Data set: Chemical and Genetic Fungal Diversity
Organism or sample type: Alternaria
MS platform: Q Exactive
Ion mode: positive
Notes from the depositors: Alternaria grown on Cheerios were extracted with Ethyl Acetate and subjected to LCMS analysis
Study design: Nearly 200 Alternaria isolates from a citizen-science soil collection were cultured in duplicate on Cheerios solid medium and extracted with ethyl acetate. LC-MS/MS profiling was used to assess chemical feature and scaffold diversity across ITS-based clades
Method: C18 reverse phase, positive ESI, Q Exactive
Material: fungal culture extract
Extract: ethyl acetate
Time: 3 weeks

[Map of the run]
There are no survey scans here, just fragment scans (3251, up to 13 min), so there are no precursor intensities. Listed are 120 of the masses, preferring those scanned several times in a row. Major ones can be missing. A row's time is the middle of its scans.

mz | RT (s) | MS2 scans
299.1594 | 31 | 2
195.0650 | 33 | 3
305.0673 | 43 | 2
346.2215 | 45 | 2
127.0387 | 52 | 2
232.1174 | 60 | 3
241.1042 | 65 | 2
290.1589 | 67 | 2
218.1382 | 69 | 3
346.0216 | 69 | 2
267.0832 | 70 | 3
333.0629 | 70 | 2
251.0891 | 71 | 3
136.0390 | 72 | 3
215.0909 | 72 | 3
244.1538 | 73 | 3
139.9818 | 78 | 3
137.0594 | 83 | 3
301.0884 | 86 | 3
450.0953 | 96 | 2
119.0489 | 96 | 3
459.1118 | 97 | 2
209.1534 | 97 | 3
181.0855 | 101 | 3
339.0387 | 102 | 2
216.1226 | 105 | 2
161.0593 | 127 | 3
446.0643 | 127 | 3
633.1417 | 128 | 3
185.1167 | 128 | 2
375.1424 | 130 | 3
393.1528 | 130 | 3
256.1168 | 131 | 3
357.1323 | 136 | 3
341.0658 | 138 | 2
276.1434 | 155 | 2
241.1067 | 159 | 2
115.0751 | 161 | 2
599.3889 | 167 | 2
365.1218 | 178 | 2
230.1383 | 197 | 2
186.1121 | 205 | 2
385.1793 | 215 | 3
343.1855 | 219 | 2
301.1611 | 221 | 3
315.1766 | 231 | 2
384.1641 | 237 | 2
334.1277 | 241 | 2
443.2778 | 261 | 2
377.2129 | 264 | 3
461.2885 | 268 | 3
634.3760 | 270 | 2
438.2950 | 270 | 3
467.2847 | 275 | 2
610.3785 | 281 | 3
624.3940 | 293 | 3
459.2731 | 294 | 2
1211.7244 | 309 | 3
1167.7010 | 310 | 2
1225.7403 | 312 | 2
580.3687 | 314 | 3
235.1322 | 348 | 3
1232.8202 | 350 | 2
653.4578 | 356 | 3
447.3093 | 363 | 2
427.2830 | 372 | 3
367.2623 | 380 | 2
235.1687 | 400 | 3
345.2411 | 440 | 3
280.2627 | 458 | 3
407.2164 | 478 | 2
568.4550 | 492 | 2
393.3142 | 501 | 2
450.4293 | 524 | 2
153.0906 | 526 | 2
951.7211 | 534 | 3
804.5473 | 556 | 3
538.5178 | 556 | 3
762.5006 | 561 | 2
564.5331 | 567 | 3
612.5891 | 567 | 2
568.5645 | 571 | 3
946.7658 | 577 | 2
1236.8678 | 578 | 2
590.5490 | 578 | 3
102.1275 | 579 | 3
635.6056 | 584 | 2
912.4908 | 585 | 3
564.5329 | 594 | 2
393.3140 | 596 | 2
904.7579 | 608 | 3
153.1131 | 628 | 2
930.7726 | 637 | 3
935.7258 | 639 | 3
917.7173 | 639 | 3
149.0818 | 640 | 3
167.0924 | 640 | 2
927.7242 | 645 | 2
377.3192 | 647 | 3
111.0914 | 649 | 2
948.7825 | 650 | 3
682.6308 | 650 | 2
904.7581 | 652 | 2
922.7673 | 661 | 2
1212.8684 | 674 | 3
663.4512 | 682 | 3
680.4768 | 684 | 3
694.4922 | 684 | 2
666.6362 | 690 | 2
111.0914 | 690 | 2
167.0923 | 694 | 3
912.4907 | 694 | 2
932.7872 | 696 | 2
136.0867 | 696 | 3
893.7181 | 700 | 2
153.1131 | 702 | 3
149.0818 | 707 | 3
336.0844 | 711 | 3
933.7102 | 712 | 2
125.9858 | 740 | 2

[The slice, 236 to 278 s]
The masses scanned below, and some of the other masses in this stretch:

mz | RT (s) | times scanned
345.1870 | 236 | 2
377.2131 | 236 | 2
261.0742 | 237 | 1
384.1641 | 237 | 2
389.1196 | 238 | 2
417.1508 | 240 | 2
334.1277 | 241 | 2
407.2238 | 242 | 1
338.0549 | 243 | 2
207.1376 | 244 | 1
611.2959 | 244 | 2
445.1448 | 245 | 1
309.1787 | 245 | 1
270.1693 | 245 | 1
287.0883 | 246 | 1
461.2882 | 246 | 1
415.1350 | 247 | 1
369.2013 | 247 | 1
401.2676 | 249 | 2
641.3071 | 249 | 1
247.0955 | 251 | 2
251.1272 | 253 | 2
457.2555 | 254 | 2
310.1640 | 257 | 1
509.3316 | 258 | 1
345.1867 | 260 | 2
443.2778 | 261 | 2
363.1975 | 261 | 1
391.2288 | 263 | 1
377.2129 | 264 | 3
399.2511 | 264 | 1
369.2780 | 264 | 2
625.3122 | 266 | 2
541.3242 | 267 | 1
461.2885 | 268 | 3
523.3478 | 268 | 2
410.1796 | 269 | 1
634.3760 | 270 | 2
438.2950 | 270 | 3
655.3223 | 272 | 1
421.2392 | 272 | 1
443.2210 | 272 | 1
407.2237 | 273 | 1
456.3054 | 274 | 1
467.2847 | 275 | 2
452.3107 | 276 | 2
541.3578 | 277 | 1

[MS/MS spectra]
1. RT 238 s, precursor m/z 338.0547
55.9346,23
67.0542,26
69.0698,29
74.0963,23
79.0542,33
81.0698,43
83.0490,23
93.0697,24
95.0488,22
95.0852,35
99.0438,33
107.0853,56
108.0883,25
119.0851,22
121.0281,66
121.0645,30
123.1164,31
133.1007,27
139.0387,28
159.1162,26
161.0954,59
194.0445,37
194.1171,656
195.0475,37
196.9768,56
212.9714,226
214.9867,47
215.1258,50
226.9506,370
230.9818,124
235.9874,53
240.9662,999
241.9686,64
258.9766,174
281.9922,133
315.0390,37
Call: Reads as inorganic or metal-containing ion. This scan alone may not settle the call. (p = 0.78)

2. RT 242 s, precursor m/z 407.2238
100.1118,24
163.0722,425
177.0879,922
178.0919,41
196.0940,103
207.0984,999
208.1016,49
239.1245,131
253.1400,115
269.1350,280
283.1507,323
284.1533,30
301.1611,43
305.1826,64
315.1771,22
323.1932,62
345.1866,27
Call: Likely formula C15H30N6O7 ([M+H]+, ion C15H31N6O7+). (p = 0.75).
Structure candidates for C15H30N6O7 [M+H]+, most likely first: COCOCN(COC)c1nc(N(CO)COC)nc(N(COC)COC)n1 49% | other 51%
Fragment ions: 301.1611 C11H21N6O4+ | 207.0984 C8H11N6O+ | 177.0879 C7H9N6+ | 163.0722 C6H7N6+

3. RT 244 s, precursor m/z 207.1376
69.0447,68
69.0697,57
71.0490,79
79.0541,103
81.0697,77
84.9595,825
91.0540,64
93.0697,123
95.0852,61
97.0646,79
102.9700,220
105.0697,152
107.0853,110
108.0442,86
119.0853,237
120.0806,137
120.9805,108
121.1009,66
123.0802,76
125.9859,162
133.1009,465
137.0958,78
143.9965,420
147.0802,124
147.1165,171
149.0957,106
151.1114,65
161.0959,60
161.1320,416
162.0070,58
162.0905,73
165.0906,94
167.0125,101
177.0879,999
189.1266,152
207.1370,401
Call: Neutral losses: H2O to 189.1266, CH2O2 to 161.1320, C2H4O2 to 147.1165. Low-mass fragments fit 165.0906 C10H13O2+, 161.1320 C12H17+, 151.1114 C10H15O+, 149.0957 C10H13O+, 147.1165 C11H15+, 137.0958 C9H13O+, 133.1009 C10H13+, 123.0802 C8H11O+, 121.1009 C9H13+, 119.0853 C9H11+, 107.0853 C8H11+, 105.0697 C8H9+, 97.0646 C6H9O+, 95.0852 C7H11+, 93.0697 C7H9+, 91.0540 C7H7+, 81.0697 C6H9+, 79.0541 C6H7+, 71.0490 C4H7O+, 69.0697 C5H9+. Formula: undetermined. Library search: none.

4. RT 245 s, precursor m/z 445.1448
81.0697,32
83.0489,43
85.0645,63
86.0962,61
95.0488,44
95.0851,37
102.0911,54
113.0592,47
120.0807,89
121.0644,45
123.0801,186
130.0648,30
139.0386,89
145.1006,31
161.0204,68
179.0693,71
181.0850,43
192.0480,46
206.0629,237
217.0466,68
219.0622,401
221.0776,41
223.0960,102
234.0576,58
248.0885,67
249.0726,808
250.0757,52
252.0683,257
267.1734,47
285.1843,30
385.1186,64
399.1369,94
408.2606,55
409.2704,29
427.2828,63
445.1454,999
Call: Low-mass fragments fit 139.0386 C7H7O3+, 123.0801 C8H11O+, 121.0644 C8H9O+, 120.0807 C8H10N+, 113.0592 C6H9O2+, 102.0911 C5H12NO+, 95.0488 C6H7O+, 86.0962 C5H12N+, 85.0645 C5H9O+, 83.0489 C5H7O+. Formula: undetermined. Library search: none.

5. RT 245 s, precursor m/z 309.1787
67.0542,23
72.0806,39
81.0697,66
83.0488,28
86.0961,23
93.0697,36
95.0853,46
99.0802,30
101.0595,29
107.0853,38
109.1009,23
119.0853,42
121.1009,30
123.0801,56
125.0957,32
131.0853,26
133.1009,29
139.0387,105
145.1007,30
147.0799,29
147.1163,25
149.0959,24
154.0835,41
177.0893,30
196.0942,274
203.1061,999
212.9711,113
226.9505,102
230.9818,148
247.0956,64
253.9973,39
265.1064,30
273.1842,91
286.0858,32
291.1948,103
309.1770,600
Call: Likely formula C14H26N2O4 ([M+Na]+, ion C14H26N2NaO4+). This scan alone may not settle the call. (p = 0.73).
Fragment ions: 309.1770 C14H26N2NaO4+ precursor | 203.1061 C13H15O2+ | 196.0942 C8H15NNaO3+ | 154.0835 C6H13NNaO2+ | 139.0387 C7H7O3+ | 123.0801 C8H11O+ | 119.0853 C9H11+ | 95.0853 C7H11+ | 81.0697 C6H9+

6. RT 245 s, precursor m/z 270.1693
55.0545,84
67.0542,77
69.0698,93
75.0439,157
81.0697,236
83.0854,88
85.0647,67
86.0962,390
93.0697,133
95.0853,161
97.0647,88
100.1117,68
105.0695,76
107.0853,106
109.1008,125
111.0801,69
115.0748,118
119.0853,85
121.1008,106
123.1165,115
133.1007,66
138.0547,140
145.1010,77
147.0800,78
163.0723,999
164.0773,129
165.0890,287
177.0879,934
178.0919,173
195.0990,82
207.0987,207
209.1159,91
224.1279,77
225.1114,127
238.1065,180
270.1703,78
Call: The ion is C14H24NO4+. Much of the strong signal is not assigned to this ion.

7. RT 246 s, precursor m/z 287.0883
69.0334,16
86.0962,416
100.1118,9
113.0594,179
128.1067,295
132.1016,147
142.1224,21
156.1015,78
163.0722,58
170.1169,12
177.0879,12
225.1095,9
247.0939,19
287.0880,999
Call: Low-mass fragments fit 156.1015 C8H14NO2+, 142.1224 C8H16NO+, 132.1016 C6H14NO2+, 128.1067 C7H14NO+, 113.0594 C6H9O2+, 86.0962 C5H12N+. Formula: undetermined. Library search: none.

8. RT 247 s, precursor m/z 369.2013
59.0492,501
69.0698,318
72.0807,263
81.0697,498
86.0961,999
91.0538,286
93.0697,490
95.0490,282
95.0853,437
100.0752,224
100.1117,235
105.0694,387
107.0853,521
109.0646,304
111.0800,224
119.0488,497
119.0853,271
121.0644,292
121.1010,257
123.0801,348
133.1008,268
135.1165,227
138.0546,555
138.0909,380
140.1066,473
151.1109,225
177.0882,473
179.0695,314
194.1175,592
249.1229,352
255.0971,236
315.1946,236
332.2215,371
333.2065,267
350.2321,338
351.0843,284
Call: Low-mass fragments fit 151.1109 C10H15O+, 140.1066 C8H14NO+, 138.0909 C8H12NO+, 138.0546 C7H8NO2+, 135.1165 C10H15+, 133.1008 C10H13+, 123.0801 C8H11O+, 121.1010 C9H13+, 121.0644 C8H9O+, 119.0853 C9H11+, 111.0800 C7H11O+, 109.0646 C7H9O+, 107.0853 C8H11+, 105.0694 C8H9+, 100.1117 C6H14N+, 100.0752 C5H10NO+, 95.0853 C7H11+, 95.0490 C6H7O+, 93.0697 C7H9+, 91.0538 C7H7+, 86.0961 C5H12N+, 81.0697 C6H9+, 72.0807 C4H10N+, 69.0698 C5H9+, 59.0492 C3H7O+. Candidate ion formulas, none certain: C18H29N2O6+, score 0.32. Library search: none.

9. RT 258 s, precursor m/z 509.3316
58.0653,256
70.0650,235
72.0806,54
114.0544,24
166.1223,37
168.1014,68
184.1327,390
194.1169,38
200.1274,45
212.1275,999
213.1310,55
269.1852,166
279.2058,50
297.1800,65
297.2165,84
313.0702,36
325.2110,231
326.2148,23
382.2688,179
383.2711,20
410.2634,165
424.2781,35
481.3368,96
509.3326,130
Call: Likely formula C26H44N4O6 ([M+H]+, ion C26H45N4O6+). (p = 1.00). Class: Peptidomimetics.
Fragment ions: 509.3326 C26H45N4O6+ precursor | 481.3368 C25H45N4O5+ loss of CO | 410.2634 C21H36N3O5+ loss of C5H9NO | 382.2688 C20H36N3O4+ | 325.2110 C17H29N2O4+ | 297.2165 C16H29N2O3+ | 297.1800 C15H25N2O4+ | 279.2058 C16H27N2O2+ | 269.1852 C14H25N2O3+ | 212.1275 C11H18NO3+ | 200.1274 C10H18NO3+ | 184.1327 C10H18NO2+ | 168.1014 C9H14NO2+ | 72.0806 C4H10N+ | 70.0650 C4H8N+ | 58.0653 C3H8N+

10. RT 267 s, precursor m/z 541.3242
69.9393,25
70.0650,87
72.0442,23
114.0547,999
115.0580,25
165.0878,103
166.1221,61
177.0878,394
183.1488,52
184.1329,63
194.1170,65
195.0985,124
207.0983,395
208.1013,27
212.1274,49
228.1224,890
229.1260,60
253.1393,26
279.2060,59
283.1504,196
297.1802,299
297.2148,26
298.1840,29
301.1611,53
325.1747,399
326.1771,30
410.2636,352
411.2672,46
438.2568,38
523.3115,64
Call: Low-mass fragments fit 166.1221 C10H16NO+, 114.0547 C5H8NO2+, 70.0650 C4H8N+. Candidate ion formulas, none certain: C29H46N2NaO6+, score 0.08. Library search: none.

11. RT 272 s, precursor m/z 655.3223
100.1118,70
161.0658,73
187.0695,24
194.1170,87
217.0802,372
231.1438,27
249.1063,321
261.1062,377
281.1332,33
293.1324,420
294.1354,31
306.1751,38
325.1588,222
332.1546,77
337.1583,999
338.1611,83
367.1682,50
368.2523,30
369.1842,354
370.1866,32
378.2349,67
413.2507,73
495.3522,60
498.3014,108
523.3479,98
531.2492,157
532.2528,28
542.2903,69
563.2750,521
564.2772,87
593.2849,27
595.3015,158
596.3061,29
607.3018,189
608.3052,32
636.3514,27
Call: Neutral losses: C2H4O2 to 595.3015. Low-mass fragments fit 100.1118 C6H14N+. Formula: undetermined. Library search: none.

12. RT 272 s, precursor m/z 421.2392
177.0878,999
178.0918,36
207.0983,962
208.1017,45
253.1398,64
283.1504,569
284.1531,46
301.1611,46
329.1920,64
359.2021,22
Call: Likely COCOCN(COC)c1nc(N(COC)COC)nc(N(COC)COC)n1 (C16H32N6O7, [M+H]+). (p = 0.76). Class: Organonitrogen compounds.
Structure candidates for C16H32N6O7 [M+H]+, most likely first: COCOCN(COC)c1nc(N(COC)COC)nc(N(COC)COC)n1 76% | other 24%
Fragment ions: 329.1920 C13H25N6O4+ loss of C3H8O3 | 301.1611 C11H21N6O4+ | 253.1398 C9H21N2O6+ | 207.0983 C8H11N6O+ | 177.0878 C7H9N6+

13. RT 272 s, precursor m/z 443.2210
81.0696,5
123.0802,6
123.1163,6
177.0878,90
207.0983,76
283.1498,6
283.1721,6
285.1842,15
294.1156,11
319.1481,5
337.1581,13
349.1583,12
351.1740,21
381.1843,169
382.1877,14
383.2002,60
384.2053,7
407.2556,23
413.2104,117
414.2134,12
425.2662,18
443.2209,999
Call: Comes out with scan 12, and together they fit one molecule, C16H32N6O7, as [M+H]+ there and [M+Na]+ here. [M+Na]+ of C16H32N6O7; a weak lead is COCOCN(COC)c1nc(N(COC)COC)nc(N(COC)COC)n1 or something close to it. (p = 0.52).
Structure candidates for C16H32N6O7 [M+Na]+, most likely first: COCOCN(COC)c1nc(N(COC)COC)nc(N(COC)COC)n1 20% | COCN(COC)c1nc(N(COC)COC)nc(N(COC)COCCO)n1 (in silico) 4% | other 76%
Fragment ions: 443.2209 C16H32N6NaO7+ precursor | 413.2104 C15H30N6NaO6+ loss of CH2O | 383.2002 C14H28N6NaO5+ loss of C2H4O2 | 381.1843 C14H26N6NaO5+ loss of C2H6O2 | 351.1740 C13H24N6NaO4+ loss of C3H8O3 | 337.1581 C12H22N6NaO4+ | 294.1156 C10H17N5NaO4+

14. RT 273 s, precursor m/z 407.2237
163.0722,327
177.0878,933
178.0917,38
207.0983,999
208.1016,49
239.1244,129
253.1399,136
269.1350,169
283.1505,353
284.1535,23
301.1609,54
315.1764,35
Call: Likely formula C15H30N6O7 ([M+H]+, ion C15H31N6O7+). (p = 0.75).
Structure candidates for C15H30N6O7 [M+H]+, most likely first: COCOCN(COC)c1nc(N(CO)COC)nc(N(COC)COC)n1 49% | other 51%
Fragment ions: 301.1609 C11H21N6O4+ | 207.0983 C8H11N6O+ | 177.0878 C7H9N6+ | 163.0722 C6H7N6+

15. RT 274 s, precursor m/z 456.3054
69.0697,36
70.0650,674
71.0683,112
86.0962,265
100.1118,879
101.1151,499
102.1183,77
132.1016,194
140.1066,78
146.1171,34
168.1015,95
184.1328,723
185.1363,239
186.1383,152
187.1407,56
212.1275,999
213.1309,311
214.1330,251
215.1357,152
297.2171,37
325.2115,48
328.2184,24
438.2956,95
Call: Likely formula C23H41N3O6 ([M+H]+, ion C23H42N3O6+). (p = 0.81). Class: Carboxylic acids and derivatives.
Fragment ions: 438.2956 C23H40N3O5+ loss of H2O | 325.2115 C17H29N2O4+ | 212.1275 C11H18NO3+ | 184.1328 C10H18NO2+ | 168.1015 C9H14NO2+ | 140.1066 C8H14NO+ | 132.1016 C6H14NO2+ | 100.1118 C6H14N+ | 86.0962 C5H12N+ | 70.0650 C4H8N+

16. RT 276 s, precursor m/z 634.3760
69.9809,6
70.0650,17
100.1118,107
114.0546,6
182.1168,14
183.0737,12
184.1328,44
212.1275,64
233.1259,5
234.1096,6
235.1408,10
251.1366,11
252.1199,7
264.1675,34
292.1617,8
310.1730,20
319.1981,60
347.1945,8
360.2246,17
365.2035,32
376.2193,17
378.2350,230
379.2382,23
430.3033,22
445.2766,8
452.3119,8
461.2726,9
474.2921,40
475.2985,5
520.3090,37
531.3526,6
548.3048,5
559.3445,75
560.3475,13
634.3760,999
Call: Likely formula C30H53N5O8 ([M+Na]+, ion C30H53N5NaO8+). (p = 0.83).
Fragment ions: 634.3760 C30H53N5NaO8+ precursor | 559.3445 C28H48N4NaO6+ loss of C2H5NO2 | 520.3090 C24H43N5NaO6+ | 430.3033 C23H41N3NaO3+ | 365.2035 C17H30N2NaO5+ | 360.2246 C18H31N3NaO3+ | 319.1981 C16H28N2NaO3+ | 310.1730 C13H25N3NaO4+ | 264.1675 C12H23N3NaO2+ | 251.1366 C11H20N2NaO3+ | 235.1408 C11H20N2NaO2+ | 212.1275 C11H18NO3+ | 184.1328 C10H18NO2+ | 183.0737 C6H12N2NaO3+ | 182.1168 C10H16NO2+ | 100.1118 C6H14N+ | 70.0650 C4H8N+

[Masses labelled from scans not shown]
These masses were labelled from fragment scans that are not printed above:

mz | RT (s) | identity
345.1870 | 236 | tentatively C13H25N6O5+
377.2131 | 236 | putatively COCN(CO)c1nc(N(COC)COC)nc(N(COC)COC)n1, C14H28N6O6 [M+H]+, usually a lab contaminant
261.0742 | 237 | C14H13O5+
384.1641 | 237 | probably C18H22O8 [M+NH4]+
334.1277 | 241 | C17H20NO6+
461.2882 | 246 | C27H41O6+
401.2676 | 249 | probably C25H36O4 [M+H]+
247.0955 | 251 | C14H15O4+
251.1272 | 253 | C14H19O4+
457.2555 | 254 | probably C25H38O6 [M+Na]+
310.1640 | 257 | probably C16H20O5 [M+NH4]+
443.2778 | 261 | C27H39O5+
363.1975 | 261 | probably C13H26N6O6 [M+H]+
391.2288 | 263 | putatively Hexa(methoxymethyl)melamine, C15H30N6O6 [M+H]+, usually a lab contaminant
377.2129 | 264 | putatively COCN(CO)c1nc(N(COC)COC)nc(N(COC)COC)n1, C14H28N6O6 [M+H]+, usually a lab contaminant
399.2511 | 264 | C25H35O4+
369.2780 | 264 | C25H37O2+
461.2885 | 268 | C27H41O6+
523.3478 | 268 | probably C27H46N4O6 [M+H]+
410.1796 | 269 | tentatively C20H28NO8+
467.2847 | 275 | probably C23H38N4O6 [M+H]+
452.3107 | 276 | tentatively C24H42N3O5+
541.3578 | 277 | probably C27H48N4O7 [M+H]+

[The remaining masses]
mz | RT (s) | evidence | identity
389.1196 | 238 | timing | probably [M+Na]+ of the molecule that gives 384.1641 (C18H22O8)
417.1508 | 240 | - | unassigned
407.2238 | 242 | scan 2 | probably C15H30N6O7 [M+H]+
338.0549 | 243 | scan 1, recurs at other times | probably an inorganic or metal-containing ion (perhaps background, or a peak's tail)
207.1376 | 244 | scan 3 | unassigned
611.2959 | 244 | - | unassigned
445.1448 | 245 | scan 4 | unassigned
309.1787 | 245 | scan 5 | probably C14H26N2O4 [M+Na]+
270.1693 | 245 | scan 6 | probably C14H24NO4+ (the spectrum may be mixed)
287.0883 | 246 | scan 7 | unassigned
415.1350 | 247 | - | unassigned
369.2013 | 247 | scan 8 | unassigned
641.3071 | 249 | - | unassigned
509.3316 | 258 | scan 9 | probably C26H44N4O6 [M+H]+
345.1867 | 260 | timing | probably [M+H-H2O]+ of the molecule that gives 363.1975 (C13H26N6O6)
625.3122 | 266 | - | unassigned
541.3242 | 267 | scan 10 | unassigned
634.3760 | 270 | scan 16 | probably C30H53N5O8 [M+Na]+
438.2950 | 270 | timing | probably [M+H-H2O]+ of the molecule that gives 456.3054 (C23H41N3O6)
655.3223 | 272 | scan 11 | unassigned
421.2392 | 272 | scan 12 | likely COCOCN(COC)c1nc(N(COC)COC)nc(N(COC)COC)n1, C16H32N6O7 [M+H]+, usually a lab contaminant
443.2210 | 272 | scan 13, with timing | probably [M+Na]+ of the molecule that gives 421.2392 (likely COCOCN(COC)c1nc(N(COC)COC)nc(N(COC)COC)n1), usually a lab contaminant
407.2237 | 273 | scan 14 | probably C15H30N6O7 [M+H]+
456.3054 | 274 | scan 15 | probably C23H41N3O6 [M+H]+

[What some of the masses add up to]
- At 237 s, 2 masses probably come from one molecule, C18H22O8: 384.1641 [M+NH4]+ and 389.1196 [M+Na]+.
- At 261 s, 2 masses probably come from one molecule, C13H26N6O6: 363.1975 [M+H]+ and 345.1867 [M+H-H2O]+.
- At 272 s, 2 masses probably come from one molecule, likely COCOCN(COC)c1nc(N(COC)COC)nc(N(COC)COC)n1 (C16H32N6O7), usually a lab contaminant: 421.2392 [M+H]+ and 443.2210 [M+Na]+.
- At 274 s, 2 masses probably come from one molecule, C23H41N3O6: 456.3054 [M+H]+ and 438.2950 [M+H-H2O]+.